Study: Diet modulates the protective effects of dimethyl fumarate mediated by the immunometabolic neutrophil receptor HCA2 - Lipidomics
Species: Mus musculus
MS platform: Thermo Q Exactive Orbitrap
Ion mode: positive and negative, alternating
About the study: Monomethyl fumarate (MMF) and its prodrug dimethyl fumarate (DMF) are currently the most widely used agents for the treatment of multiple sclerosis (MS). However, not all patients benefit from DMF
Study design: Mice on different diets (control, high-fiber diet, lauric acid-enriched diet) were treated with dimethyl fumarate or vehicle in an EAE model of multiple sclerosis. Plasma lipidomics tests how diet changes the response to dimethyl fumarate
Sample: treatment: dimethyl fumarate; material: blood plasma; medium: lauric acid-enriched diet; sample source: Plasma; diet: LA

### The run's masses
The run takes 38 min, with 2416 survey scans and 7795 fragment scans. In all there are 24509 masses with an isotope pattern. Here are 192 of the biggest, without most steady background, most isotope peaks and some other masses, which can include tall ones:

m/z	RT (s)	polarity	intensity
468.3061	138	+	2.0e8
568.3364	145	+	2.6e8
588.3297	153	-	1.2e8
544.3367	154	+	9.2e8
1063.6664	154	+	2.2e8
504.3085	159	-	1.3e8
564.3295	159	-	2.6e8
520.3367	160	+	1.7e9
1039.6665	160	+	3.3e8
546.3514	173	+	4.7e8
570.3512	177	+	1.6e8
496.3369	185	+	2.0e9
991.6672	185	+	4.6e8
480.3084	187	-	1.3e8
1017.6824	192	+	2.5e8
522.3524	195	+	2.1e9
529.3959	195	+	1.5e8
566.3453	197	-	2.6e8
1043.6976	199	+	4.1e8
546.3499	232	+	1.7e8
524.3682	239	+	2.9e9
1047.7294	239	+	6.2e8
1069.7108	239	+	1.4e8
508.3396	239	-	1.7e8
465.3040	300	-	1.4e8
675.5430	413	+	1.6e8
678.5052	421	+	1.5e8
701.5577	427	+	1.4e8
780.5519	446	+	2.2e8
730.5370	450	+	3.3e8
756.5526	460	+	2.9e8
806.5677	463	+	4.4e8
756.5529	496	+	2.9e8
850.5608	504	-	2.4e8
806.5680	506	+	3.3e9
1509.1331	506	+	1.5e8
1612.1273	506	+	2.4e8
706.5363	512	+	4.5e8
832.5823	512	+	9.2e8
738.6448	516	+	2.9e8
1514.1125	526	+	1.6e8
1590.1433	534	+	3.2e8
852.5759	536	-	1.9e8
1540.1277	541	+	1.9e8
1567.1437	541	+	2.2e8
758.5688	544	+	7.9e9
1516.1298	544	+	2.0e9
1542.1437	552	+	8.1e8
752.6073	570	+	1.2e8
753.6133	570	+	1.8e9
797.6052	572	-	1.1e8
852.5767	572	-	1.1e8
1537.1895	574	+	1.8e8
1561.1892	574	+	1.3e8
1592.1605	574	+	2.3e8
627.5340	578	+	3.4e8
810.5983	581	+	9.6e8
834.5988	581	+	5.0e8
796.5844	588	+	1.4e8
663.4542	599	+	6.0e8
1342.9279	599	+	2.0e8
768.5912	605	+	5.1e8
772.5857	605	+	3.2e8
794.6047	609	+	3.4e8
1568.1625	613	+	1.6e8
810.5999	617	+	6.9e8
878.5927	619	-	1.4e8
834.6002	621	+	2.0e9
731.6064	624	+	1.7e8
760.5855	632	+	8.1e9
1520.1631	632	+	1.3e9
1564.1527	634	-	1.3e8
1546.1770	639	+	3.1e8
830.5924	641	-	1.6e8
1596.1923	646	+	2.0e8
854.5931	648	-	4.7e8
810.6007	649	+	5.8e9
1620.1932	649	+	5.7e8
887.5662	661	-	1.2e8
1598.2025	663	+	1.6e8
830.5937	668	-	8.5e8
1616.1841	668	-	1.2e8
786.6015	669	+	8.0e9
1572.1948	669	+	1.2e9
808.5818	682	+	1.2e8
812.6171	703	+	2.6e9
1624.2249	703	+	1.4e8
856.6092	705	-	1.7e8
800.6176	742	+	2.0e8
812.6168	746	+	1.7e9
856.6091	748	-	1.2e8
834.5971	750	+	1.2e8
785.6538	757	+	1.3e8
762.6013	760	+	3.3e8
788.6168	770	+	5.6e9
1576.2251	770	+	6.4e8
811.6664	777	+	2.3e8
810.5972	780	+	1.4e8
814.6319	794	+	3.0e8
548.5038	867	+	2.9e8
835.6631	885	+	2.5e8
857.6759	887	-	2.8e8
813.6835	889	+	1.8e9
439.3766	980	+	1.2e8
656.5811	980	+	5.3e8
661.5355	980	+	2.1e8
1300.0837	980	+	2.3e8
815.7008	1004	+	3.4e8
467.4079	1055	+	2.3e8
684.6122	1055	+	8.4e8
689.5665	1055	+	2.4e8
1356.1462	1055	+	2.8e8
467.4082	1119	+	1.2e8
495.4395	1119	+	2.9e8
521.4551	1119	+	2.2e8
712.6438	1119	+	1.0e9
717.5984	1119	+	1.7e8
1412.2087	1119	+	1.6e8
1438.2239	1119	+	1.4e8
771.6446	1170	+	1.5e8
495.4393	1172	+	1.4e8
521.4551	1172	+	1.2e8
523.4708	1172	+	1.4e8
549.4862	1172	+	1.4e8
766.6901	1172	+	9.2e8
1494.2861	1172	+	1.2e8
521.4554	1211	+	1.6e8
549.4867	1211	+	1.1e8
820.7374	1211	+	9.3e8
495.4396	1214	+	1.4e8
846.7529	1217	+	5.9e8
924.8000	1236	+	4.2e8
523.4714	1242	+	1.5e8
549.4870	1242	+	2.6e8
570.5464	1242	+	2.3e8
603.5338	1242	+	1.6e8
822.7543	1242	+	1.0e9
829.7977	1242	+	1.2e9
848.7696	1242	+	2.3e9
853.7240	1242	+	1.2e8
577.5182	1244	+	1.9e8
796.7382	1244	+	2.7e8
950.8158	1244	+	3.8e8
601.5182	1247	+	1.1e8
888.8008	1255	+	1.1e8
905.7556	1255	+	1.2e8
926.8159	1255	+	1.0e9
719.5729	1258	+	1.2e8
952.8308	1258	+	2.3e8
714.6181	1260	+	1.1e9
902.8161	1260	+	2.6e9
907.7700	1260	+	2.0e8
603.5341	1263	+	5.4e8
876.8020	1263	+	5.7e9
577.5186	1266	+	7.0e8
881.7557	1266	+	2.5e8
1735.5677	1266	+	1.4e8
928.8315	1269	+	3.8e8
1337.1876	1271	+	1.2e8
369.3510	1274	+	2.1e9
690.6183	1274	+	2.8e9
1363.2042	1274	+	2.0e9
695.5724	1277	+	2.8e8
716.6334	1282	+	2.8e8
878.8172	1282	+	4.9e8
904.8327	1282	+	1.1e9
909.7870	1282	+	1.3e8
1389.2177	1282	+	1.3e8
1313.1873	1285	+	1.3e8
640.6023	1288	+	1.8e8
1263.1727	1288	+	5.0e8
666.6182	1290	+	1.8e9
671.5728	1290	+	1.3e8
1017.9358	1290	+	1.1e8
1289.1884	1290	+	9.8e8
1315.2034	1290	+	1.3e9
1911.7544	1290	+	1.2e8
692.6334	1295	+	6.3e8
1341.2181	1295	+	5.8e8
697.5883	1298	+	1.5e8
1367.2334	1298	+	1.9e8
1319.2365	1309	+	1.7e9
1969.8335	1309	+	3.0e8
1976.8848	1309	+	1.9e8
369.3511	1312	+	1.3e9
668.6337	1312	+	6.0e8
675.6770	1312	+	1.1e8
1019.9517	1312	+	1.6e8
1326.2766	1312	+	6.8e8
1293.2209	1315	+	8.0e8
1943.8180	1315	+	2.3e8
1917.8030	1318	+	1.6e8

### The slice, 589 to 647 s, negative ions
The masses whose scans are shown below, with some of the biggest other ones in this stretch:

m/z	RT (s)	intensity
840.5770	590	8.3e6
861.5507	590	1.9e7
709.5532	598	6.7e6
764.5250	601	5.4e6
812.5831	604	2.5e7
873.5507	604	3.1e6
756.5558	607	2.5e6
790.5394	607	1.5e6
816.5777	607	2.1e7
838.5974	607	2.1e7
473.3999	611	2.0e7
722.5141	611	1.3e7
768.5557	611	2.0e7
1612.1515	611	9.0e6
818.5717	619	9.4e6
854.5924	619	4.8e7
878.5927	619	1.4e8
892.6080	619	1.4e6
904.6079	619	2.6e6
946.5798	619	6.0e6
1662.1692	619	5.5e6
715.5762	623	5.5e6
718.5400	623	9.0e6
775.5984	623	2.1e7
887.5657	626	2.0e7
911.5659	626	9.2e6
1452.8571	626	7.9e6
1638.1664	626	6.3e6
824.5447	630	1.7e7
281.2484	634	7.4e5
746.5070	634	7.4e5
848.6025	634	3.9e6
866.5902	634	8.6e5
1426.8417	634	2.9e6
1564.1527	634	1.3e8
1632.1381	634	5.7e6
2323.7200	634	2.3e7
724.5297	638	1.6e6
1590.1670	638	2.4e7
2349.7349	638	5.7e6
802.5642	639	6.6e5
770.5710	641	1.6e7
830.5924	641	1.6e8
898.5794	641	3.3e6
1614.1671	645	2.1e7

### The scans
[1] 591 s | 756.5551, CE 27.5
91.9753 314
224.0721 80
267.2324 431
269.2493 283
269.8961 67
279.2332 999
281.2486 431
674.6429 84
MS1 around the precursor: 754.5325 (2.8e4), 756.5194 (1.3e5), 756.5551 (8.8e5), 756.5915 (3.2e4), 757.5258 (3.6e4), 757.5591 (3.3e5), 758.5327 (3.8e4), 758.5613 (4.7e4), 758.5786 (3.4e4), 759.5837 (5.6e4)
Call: Composition C42H79NO8P-; not identified further.
Fragment ions: 281.2486 C18H33O2-; 279.2332 C18H31O2-; 269.2493 C17H33O2-; 267.2324 C17H31O2-; 224.0721 C14H10NO2-

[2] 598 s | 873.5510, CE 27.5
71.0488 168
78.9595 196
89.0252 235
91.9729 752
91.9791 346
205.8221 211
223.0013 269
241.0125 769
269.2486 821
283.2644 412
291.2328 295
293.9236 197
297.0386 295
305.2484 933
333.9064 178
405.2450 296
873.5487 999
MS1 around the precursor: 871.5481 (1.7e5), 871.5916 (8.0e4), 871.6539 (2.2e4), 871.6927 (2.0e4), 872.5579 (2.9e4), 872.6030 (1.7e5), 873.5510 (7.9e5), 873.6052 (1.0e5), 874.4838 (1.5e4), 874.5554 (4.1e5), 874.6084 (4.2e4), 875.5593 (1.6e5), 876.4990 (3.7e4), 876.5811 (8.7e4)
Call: [M-H]- of PI 37:3, C46H83O13P (rule-based lipid annotation).
Fragment ions: 873.5487 precursor; 305.2484 C20H33O2-; 297.0386 C9H14O9P-; 291.2328 C19H31O2-; 283.2644 C18H35O2-; 269.2486 C17H33O2-; 241.0125 C6H10O8P-; 223.0013 C6H8O7P-; 89.0252 C3H5O3-; 78.9595 O3P-

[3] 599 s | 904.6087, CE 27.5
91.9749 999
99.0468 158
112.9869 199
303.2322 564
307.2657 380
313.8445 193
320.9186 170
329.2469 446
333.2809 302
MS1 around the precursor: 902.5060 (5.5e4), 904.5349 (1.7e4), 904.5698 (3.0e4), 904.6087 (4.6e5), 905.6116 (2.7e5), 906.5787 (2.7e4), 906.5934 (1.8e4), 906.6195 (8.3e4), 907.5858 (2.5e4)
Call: Composition C51H87NO10P-; not identified further.
Fragment ions: 333.2809 C22H37O2-; 329.2469 C22H33O2-; 307.2657 C20H35O2-; 303.2322 C20H31O2-; 99.0468 C5H7O2-

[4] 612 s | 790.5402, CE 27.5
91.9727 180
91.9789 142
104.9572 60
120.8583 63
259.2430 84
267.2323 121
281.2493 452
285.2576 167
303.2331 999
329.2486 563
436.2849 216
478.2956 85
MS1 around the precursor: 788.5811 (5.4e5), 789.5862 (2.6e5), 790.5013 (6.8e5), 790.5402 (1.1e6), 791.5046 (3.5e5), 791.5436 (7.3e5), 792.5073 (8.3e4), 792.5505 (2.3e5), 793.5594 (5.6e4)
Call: C45H77NO8P-; most likely C45H78NO8P as [M-H]-. No structure assigned. Class: Glycerophospholipids.
Fragment ions: 478.2956 C23H45NO7P-; 329.2486 C22H33O2-; 303.2331 C20H31O2-; 285.2576 C21H33-; 281.2493 C18H33O2-; 267.2323 C17H31O2-; 259.2430 C19H31-

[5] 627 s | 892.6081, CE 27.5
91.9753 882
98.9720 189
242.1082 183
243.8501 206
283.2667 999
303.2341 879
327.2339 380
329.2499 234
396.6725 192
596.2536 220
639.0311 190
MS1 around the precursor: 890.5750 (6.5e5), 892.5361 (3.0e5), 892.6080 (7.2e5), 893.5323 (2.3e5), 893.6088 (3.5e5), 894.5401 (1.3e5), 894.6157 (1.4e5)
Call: Probably PC 40:6, C48H84NO8P, as [M+CH3COO]-.
Fragment ions: 329.2499 C22H33O2-; 303.2341 C20H31O2-; 283.2667 C18H35O2-

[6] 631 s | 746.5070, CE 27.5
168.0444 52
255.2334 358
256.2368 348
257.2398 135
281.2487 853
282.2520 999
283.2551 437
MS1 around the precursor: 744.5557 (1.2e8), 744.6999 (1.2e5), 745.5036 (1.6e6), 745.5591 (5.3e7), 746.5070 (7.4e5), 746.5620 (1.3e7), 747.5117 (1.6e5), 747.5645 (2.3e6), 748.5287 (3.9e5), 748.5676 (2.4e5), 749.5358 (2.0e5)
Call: Composition C41H74NNaO7P-; not identified further. Class: Glycerophospholipids. This ion alone may not settle the call. The spectrum may be mixed.
Fragment ions: 255.2334 C16H31O2-

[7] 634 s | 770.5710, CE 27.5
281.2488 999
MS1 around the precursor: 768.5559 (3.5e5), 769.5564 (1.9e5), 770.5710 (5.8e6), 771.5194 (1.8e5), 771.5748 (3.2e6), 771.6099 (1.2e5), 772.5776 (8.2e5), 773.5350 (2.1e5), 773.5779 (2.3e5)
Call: C43H81NO8P-; most likely C43H82NO8P as [M-H]-. No structure assigned.
Candidates for C43H82NO8P [M-H]-, with the chance of each: 11% PE-NMe2(18:1(11Z)/18:1(9Z)), CCCCCCC=CCCCCCCCCCC(=O)OCC(COP(=O)(O)OCCN(C)C)OC(=O)CCCCCCCC=CCCCCCCCC; 89% something else
Fragment ions: 281.2488 C18H33O2-

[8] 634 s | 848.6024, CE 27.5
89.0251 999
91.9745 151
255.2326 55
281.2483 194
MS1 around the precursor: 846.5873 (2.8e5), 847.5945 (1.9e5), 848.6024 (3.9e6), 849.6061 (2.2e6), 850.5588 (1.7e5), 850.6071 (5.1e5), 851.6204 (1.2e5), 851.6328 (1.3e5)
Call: Composition C45H87NO11P-; not identified further. This ion alone may not settle the call.
Fragment ions: 281.2483 C18H33O2-; 255.2326 C16H31O2-; 89.0251 C3H5O3-

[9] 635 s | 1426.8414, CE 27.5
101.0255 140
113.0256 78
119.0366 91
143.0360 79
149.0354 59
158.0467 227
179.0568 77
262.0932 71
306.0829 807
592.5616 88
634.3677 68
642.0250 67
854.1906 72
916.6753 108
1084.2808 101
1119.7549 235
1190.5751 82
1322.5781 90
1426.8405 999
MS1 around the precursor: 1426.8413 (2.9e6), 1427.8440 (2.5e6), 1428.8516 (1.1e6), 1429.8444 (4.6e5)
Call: Best ion formula, uncertain: C69H124N3O27-.
Fragment ions: 1426.8405 precursor; 306.0829 C11H16NO9-; 262.0932 C10H16NO7-; 179.0568 C6H11O6-; 158.0467 C6H8NO4-; 149.0354 C7H5N2O2-; 143.0360 C6H7O4-; 119.0366 C4H7O4-; 113.0256 C5H5O3-; 101.0255 C4H5O3-

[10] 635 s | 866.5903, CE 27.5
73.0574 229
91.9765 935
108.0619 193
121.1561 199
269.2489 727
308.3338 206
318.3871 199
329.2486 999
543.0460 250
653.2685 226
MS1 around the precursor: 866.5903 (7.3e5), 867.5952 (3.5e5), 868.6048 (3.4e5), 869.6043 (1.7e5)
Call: Best ion formula, uncertain: C48H85NO10P-.
Fragment ions: 329.2486 C22H33O2-; 308.3338 C21H42N-; 269.2489 C17H33O2-

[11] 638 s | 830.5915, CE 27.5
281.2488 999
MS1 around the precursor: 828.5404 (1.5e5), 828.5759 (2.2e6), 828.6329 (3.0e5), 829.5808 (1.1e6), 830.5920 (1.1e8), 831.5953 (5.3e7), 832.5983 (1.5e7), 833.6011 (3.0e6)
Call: phosphatidylcholine; PC 18:1_18:1; C44H84NO8P; [M+HCOO]-.
Fragment ions: 281.2488 C18H33O2-

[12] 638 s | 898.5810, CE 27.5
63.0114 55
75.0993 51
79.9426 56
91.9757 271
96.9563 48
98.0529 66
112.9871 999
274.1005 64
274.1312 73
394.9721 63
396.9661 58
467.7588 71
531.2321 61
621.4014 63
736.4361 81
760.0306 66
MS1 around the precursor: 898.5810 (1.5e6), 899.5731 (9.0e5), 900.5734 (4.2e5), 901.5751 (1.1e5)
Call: Elutes with scan 11, and the two masses fit one molecule, C44H84NO8P, as [M+HCOO]- there and [M+HCOO+HCOONa]- here. Going by this scan only: Best ion formula, uncertain: C48H85NO12P-. This ion alone may not settle the call.
Fragment ions: 274.1312 C12H20NO6-; 112.9871 C4HO4-

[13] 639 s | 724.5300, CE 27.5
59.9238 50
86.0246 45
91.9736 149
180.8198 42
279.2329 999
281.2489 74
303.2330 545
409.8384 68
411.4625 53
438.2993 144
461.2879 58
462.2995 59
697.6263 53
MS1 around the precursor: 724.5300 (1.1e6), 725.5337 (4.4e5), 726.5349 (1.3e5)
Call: C41H75NO7P-; most likely C41H76NO7P as [M-H]-. No structure assigned. A better scan would help confirm this.
Fragment ions: 462.2995 C23H45NO6P-; 438.2993 C21H45NO6P-; 303.2330 C20H31O2-; 281.2489 C18H33O2-; 279.2329 C18H31O2-; 86.0246 C3H4NO2-

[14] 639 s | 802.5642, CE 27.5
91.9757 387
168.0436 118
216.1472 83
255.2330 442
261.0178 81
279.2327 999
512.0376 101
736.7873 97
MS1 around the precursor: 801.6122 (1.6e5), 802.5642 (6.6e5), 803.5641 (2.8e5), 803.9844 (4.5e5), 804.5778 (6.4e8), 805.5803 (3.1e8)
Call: C43H81NO10P-; most likely C42H80NO8P as [M+HCOO]-. No structure assigned.
Fragment ions: 279.2327 C18H31O2-; 261.0178 C9H10O7P-; 255.2330 C16H31O2-; 168.0436 C4H11NO4P-

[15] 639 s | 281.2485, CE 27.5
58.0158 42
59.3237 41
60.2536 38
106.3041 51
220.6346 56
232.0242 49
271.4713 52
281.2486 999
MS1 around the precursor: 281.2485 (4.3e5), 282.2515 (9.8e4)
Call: Appears at about the same time as scan 8, whose fragments include this mass, so it may be a piece broken off in the ion source. Going by this scan only: Composition C18H33O2-; not identified further. Possibly formed in the source.

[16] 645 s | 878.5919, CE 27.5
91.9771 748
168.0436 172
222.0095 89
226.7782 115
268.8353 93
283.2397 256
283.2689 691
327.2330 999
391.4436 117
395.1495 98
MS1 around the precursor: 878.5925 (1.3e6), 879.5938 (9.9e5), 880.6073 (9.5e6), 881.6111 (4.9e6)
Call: This mass peaks at the same time as that of scan 5, and together they fit one molecule, C48H84NO8P, as [M+CH3COO]- there and [M+HCOO]- here. So this ion is probably C49H85NO10P-.

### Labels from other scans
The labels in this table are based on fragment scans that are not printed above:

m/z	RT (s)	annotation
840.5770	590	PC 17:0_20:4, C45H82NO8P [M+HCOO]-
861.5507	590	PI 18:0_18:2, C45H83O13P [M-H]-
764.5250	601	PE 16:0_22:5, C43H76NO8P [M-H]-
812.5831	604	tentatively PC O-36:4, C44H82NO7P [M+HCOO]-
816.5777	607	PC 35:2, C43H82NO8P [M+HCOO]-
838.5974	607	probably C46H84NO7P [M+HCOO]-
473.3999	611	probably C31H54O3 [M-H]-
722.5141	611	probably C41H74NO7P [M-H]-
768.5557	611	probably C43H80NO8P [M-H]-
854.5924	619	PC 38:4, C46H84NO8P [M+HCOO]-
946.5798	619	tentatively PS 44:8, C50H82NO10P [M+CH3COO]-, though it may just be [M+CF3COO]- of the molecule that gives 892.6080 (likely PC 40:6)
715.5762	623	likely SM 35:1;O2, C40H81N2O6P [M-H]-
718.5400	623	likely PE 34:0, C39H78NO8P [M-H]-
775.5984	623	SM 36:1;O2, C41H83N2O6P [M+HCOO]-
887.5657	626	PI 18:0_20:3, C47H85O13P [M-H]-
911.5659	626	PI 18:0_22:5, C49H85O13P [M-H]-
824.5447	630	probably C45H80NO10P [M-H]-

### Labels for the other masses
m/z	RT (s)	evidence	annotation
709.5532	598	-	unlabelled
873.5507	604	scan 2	PI 37:3, C46H83O13P [M-H]-
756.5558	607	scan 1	C42H79NO8P-
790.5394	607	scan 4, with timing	probably C45H78NO8P [M-H]-, though it may just be [M+Na-2H]- of the molecule that gives 768.5557 (C43H80NO8P)
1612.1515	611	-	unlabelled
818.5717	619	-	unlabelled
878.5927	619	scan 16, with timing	probably [M+HCOO]- of the molecule that gives 892.6080 (likely PC 40:6)
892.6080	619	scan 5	likely PC 40:6, C48H84NO8P [M+CH3COO]-
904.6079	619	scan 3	C51H87NO10P-
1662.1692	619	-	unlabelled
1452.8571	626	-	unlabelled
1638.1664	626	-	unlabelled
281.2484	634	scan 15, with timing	C18H33O2-, probably an in-source fragment of the molecule that gives 848.6025 (C45H87NO11P-)
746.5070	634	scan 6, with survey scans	probably an isotope peak of 745.5036, and not the ion that its scan alone suggests
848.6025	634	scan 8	probably C45H87NO11P-
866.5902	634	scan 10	tentatively C48H85NO10P-
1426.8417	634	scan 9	tentatively C69H124N3O27-
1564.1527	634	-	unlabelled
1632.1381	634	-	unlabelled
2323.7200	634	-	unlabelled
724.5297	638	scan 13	probably C41H76NO7P [M-H]-
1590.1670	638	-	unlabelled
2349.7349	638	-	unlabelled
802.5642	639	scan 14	probably C42H80NO8P [M+HCOO]-
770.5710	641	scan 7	probably C43H82NO8P [M-H]-
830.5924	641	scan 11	PC 18:1_18:1, C44H84NO8P [M+HCOO]-
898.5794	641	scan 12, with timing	tentatively C48H85NO12P-, though it may just be [M+HCOO+HCOONa]- of the molecule that gives 830.5924 (PC 18:1_18:1)
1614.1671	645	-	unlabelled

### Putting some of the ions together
- At 619 s, 2 masses probably come from one molecule, likely PC 40:6 (C48H84NO8P): 892.6080 [M+CH3COO]- and 878.5927 [M+HCOO]-.